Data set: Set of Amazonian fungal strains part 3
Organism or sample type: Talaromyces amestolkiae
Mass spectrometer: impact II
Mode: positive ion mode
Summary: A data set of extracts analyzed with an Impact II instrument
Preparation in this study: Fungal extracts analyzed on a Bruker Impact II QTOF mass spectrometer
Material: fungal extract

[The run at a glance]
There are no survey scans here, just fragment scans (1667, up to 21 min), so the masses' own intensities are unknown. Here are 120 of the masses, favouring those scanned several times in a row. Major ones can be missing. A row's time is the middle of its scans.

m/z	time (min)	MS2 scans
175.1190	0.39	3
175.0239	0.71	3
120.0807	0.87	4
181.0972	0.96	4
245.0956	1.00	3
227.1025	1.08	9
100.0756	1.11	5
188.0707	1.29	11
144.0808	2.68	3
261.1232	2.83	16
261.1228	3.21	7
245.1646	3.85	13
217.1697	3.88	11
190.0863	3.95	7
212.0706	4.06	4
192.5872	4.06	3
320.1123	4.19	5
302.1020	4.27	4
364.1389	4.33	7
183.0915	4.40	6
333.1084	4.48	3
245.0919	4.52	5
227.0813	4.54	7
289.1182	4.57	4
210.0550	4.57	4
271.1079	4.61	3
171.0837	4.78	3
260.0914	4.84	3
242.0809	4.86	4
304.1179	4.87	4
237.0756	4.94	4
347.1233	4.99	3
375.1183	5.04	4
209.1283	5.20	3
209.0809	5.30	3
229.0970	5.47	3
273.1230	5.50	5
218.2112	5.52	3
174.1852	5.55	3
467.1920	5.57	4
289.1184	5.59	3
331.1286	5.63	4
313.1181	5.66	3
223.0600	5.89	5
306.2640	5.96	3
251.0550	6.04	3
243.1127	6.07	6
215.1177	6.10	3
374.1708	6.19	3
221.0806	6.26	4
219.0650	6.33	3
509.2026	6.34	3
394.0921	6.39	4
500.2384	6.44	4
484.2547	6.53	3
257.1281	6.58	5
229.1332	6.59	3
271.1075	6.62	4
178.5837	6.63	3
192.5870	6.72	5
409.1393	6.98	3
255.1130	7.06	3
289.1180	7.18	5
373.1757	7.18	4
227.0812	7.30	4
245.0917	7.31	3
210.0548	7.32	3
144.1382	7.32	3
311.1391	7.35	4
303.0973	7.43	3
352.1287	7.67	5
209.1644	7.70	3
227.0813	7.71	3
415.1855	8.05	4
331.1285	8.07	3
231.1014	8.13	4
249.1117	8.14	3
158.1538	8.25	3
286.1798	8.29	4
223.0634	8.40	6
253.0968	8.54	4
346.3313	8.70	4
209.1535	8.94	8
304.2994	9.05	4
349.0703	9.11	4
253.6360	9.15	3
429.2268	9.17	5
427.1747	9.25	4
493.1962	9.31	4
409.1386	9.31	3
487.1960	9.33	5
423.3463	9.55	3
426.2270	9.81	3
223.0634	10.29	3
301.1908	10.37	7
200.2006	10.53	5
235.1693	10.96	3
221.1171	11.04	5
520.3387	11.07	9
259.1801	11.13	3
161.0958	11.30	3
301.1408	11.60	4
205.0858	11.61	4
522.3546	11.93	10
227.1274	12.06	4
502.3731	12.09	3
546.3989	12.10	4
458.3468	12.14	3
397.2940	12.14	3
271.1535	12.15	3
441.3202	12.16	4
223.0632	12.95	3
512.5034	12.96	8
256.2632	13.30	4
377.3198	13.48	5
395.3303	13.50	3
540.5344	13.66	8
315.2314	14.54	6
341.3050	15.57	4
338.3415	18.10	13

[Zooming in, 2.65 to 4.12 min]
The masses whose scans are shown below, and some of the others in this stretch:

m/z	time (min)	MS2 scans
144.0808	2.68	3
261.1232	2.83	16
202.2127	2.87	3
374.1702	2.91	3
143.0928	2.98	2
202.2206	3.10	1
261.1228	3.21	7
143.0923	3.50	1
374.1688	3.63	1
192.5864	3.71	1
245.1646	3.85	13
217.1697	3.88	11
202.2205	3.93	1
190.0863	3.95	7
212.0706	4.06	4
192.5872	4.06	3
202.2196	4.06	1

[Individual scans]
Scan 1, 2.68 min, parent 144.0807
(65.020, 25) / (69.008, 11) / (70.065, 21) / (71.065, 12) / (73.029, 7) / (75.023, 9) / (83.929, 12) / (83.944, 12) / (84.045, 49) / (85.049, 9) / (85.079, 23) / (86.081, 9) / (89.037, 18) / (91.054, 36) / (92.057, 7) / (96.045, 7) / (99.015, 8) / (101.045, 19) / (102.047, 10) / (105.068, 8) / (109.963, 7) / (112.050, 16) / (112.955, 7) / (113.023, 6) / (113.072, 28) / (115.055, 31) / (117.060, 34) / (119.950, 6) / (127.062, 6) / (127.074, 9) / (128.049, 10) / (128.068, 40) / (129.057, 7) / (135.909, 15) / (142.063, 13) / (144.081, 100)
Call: Tentative composition C10H10N+.

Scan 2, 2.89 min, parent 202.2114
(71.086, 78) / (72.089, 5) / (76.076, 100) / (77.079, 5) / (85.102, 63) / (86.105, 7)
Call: Formula: undetermined. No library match.

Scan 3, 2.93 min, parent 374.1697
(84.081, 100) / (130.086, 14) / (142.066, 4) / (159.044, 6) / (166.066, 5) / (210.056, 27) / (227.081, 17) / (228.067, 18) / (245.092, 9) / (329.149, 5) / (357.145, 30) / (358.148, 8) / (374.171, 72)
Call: C19H24N3O5+; most likely C19H23N3O5 as [M+H]+. No structure assigned. Likely class: Carboxylic acids and derivatives.
Peaks: 84.081 C5H10N+; 130.086 C6H12NO2+; 159.044 C10H7O2+; 166.066 C12H8N+; 227.081 C13H11N2O2+; 228.067 C13H10NO3+; 245.092 C13H13N2O3+; 329.149 C18H21N2O4+ (CH3NO lost); 357.145 C19H21N2O5+ (NH3 lost); 374.171 C19H24N3O5+ precursor

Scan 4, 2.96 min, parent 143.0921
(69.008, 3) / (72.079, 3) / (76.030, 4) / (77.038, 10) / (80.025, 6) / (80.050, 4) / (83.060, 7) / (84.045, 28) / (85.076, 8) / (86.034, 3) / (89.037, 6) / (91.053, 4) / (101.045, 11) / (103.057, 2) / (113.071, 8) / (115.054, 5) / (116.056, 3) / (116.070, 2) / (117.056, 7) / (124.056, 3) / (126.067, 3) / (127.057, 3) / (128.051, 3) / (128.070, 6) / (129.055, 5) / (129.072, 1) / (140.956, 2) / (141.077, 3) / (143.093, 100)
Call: Precursor loses C3H6 to 101.045. Low-mass fragments fit 141.077 C5H9N4O+, 113.071 C5H9N2O+, 85.076 C4H9N2+, 84.045 C4H6NO+, 83.060 C4H7N2+, 69.008 C2HN2O+. Often a marker: 84.045 (glutamate or glutamine fragment); isomers are possible. Formula: undetermined. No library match.

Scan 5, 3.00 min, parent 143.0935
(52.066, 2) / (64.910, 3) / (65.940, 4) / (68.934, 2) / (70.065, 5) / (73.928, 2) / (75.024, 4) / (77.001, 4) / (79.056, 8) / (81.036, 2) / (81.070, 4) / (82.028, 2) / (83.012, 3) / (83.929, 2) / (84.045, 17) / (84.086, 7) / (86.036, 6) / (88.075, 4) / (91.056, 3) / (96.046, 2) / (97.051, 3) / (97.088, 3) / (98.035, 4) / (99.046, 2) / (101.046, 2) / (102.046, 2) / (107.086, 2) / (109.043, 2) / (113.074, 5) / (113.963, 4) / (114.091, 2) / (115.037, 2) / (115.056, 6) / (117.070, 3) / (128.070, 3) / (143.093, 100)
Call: Precursor loses C3H6 to 101.046, C2H7N to 98.035, CH2O2 to 97.088, C2H6O to 97.051. Low-mass fragments fit 98.035 C3H4N3O+, 84.045 C4H6NO+, 81.070 C6H9+, 70.065 C4H8N+. Often a marker: 84.045 (glutamate or glutamine fragment), 70.065 (proline immonium); isomers are possible. Formula: undetermined. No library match.

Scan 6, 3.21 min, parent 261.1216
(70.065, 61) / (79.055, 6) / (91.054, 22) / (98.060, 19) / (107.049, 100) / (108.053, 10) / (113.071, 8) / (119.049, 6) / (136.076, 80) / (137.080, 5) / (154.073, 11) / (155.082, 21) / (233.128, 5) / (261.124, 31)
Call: Putatively cyclo(tyrosyl-prolyl) (C14H16N2O3, [M+H]+): c1cc(CC2NC(=O)C3CCCN3C2=O)ccc1O.
Peaks: 70.065 C4H8N+ pyrrolinium (proline/pyrrolidine immonium); 79.055 C6H7+; 91.054 C7H7+ benzyl/tropylium; 98.060 C5H8NO+; 107.049 C7H7O+ hydroxybenzyl; 113.071 C5H9N2O+; 119.049 C8H7O+; 136.076 C8H10NO+ tyrosine immonium; 154.073 C7H10N2O2+•; 155.082 C7H11N2O2+; 233.128 C13H17N2O2+ (CO lost); 261.124 C14H17N2O3+ precursor

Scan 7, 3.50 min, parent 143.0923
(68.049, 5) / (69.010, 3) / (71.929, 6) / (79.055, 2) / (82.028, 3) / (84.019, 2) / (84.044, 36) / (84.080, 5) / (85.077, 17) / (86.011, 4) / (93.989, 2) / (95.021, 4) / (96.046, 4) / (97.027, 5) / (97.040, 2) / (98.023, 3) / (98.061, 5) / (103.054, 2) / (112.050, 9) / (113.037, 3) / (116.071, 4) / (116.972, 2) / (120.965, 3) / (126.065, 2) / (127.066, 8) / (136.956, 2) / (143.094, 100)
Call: Tentative composition C5H11N4O+.
Peaks: 68.049 C4H6N+ (CH5N3O lost); 82.028 C4H4NO+ (CH7N3 lost); 84.044 C4H6NO+ (CH5N3 lost); 85.077 C4H9N2+ (CH2N2O lost); 97.027 C3H3N3O+•; 97.040 C4H5N2O+ (CH6N2 lost); 112.050 C4H6N3O+ (CH5N lost); 126.065 C5H8N3O+ (NH3 lost); 143.094 C5H11N4O+ precursor

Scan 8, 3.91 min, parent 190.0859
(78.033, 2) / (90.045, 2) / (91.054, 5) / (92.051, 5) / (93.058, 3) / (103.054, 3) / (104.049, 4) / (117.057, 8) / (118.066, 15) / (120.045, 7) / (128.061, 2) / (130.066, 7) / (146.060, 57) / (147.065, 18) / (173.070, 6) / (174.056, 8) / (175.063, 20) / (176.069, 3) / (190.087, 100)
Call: C11H12NO2+; most likely C11H11NO2 as [M+H]+. No structure assigned.
Peaks: 78.033 C5H4N+; 91.054 C7H7+ (C4H5NO2 lost); 103.054 C8H7+ (C3H5NO2 lost); 104.049 C7H6N+ (C4H6O2 lost); 117.057 C8H7N+•; 118.066 C8H8N+ (C3H4O2 lost); 120.045 C7H6NO+ (C4H6O lost); 130.066 C9H8N+ (C2H4O2 lost); 146.060 C9H8NO+ (C2H4O lost); 174.056 C10H8NO2+ (CH4 lost); 175.063 C10H9NO2+•; 190.087 C11H12NO2+ precursor

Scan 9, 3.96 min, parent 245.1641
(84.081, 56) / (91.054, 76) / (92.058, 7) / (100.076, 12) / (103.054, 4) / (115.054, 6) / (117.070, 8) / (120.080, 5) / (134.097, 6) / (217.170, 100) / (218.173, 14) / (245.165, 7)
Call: C15H21N2O+; most likely C15H20N2O as [M+H]+. No structure assigned. Likely class: Carboxylic acids and derivatives.
Peaks: 84.081 C5H10N+; 91.054 C7H7+; 100.076 C5H10NO+; 103.054 C8H7+; 115.054 C9H7+; 117.070 C9H9+; 120.080 C8H10N+; 134.097 C9H12N+; 217.170 C14H21N2+ (CO lost); 245.165 C15H21N2O+ precursor
Chance of each structure for C15H20N2O [M+H]+: Verruculotoxin, OC1=NC(Cc2ccccc2)CN2CCCCC12: 0.36; other: 0.64

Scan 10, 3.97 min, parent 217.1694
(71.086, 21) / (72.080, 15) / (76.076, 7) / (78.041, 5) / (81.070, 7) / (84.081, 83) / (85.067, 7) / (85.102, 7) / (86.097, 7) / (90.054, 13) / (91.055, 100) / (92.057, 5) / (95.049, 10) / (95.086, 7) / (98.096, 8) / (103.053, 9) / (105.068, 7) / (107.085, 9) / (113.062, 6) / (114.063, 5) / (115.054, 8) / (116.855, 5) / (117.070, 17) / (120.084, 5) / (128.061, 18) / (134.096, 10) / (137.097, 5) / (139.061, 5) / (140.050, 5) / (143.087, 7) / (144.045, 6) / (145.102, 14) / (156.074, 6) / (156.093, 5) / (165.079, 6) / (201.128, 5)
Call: C14H21N2+; most likely C14H20N2 as [M+H]+. No structure assigned.
Peaks: 71.086 C5H11+; 72.080 C4H10N+; 81.070 C6H9+; 84.081 C5H10N+; 85.102 C6H13+; 86.097 C5H12N+; 91.055 C7H7+; 95.086 C7H11+; 98.096 C6H12N+; 115.054 C9H7+; 117.070 C9H9+; 134.096 C9H12N+ (C5H9N lost)

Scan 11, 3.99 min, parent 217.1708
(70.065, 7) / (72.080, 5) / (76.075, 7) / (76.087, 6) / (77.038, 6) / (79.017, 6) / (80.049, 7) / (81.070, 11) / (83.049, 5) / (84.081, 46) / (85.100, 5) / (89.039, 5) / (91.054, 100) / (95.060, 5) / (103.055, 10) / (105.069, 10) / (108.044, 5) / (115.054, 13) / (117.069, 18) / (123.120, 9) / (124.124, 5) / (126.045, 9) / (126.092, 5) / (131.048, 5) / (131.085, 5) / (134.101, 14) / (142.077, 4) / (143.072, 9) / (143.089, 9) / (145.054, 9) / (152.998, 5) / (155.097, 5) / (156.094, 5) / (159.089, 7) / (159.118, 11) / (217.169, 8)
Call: C14H21N2+; most likely C14H20N2 as [M+H]+. No structure assigned. This scan alone may not settle the call.
Peaks: 70.065 C4H8N+; 72.080 C4H10N+; 77.038 C6H5+; 80.049 C5H6N+; 81.070 C6H9+; 84.081 C5H10N+; 89.039 C7H5+; 91.054 C7H7+; 95.060 C5H7N2+; 103.055 C8H7+; 105.069 C8H9+; 115.054 C9H7+; 117.069 C9H9+; 131.085 C10H11+ (C4H10N2 lost); 217.169 C14H21N2+ precursor

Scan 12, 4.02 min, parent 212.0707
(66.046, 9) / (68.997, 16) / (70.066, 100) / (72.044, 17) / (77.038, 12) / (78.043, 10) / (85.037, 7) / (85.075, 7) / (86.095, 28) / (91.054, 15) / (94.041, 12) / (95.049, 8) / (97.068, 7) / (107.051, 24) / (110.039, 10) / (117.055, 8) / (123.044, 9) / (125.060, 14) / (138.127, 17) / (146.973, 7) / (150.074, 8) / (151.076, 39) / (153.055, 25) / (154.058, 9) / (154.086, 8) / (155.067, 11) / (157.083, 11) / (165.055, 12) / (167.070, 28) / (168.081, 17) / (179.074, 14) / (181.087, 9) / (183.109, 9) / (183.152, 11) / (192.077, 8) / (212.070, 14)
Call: Precursor loses CO2 to 168.081. Low-mass fragments fit 117.055 C5H9O3+, 91.054 C7H7+, 77.038 C6H5+, 72.044 C3H6NO+. Formula: undetermined. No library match.

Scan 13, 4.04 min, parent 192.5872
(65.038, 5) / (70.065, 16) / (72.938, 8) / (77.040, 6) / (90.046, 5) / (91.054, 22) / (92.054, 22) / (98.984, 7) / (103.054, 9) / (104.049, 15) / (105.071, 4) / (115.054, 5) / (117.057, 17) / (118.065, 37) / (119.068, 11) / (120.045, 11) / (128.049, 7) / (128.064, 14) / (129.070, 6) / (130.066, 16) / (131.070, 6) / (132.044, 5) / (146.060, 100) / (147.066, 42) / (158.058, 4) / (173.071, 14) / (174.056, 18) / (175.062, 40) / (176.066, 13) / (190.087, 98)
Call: Formula: undetermined. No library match.

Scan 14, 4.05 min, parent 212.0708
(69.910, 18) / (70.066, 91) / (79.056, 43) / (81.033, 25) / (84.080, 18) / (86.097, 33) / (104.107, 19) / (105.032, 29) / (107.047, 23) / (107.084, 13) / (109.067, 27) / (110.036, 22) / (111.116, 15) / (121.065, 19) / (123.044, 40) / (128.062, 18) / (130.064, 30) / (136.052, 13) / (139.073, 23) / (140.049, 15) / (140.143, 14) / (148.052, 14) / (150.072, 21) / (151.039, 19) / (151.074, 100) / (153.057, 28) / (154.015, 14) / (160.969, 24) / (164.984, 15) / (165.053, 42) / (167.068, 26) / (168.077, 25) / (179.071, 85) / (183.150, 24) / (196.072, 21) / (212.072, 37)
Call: Low-mass fragments fit 86.097 C5H12N+, 70.066 C4H8N+. Often a marker: 86.097 (leucine or isoleucine immonium), 70.066 (proline immonium); isomers are possible. Formula: undetermined. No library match.

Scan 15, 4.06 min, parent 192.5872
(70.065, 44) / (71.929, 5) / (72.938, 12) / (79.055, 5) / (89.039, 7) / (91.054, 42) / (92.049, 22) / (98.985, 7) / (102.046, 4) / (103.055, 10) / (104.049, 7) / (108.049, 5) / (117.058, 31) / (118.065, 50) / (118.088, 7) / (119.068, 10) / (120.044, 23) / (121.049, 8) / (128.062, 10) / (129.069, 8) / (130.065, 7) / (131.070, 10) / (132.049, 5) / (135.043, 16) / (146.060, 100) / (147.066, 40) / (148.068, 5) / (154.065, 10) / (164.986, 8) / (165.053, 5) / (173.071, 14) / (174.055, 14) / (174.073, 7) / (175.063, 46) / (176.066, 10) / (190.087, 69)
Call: Formula: undetermined. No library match.

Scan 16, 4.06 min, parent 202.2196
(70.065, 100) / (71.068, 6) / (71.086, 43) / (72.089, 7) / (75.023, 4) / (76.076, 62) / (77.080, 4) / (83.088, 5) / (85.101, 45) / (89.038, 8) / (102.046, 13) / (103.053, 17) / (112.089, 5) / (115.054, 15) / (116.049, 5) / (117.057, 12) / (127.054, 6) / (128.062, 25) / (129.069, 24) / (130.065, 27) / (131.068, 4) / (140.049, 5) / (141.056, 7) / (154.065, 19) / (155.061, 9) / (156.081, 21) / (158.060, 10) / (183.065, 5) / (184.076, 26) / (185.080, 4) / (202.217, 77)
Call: Formula: undetermined. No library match.

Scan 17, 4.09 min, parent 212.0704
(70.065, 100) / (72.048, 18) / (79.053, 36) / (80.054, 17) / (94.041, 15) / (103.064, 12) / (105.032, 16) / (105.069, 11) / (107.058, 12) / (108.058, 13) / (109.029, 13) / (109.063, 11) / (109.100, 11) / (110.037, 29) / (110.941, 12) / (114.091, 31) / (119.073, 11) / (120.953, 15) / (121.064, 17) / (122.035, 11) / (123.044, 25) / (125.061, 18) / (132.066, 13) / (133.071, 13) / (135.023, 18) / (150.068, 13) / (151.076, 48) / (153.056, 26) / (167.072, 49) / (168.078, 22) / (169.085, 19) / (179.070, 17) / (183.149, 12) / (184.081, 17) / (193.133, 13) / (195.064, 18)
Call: Low-mass fragments fit 132.066 C5H10NO3+, 70.065 C4H8N+. Often a marker: 70.065 (proline immonium); isomers are possible. Formula: undetermined. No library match.

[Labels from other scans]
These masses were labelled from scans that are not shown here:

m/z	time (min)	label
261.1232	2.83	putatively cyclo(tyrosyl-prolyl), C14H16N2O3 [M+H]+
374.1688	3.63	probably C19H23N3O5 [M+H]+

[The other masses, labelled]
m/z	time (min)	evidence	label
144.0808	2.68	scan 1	tentatively C10H10N+
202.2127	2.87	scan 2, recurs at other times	unknown (perhaps background, or a peak's tail)
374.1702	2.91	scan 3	probably C19H23N3O5 [M+H]+
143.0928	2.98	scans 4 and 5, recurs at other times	unknown (perhaps background, or a peak's tail)
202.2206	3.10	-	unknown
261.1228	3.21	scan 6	putatively cyclo(tyrosyl-prolyl), C14H16N2O3 [M+H]+
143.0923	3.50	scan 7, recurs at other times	tentatively C5H11N4O+ (perhaps background, or a peak's tail)
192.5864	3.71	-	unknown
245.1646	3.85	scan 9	probably C15H20N2O [M+H]+
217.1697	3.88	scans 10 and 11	probably C14H20N2 [M+H]+
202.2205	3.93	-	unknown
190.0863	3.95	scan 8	probably C11H11NO2 [M+H]+
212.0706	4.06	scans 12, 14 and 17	unknown
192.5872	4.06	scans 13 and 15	unknown
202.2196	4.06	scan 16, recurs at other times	unknown (perhaps background, or a peak's tail)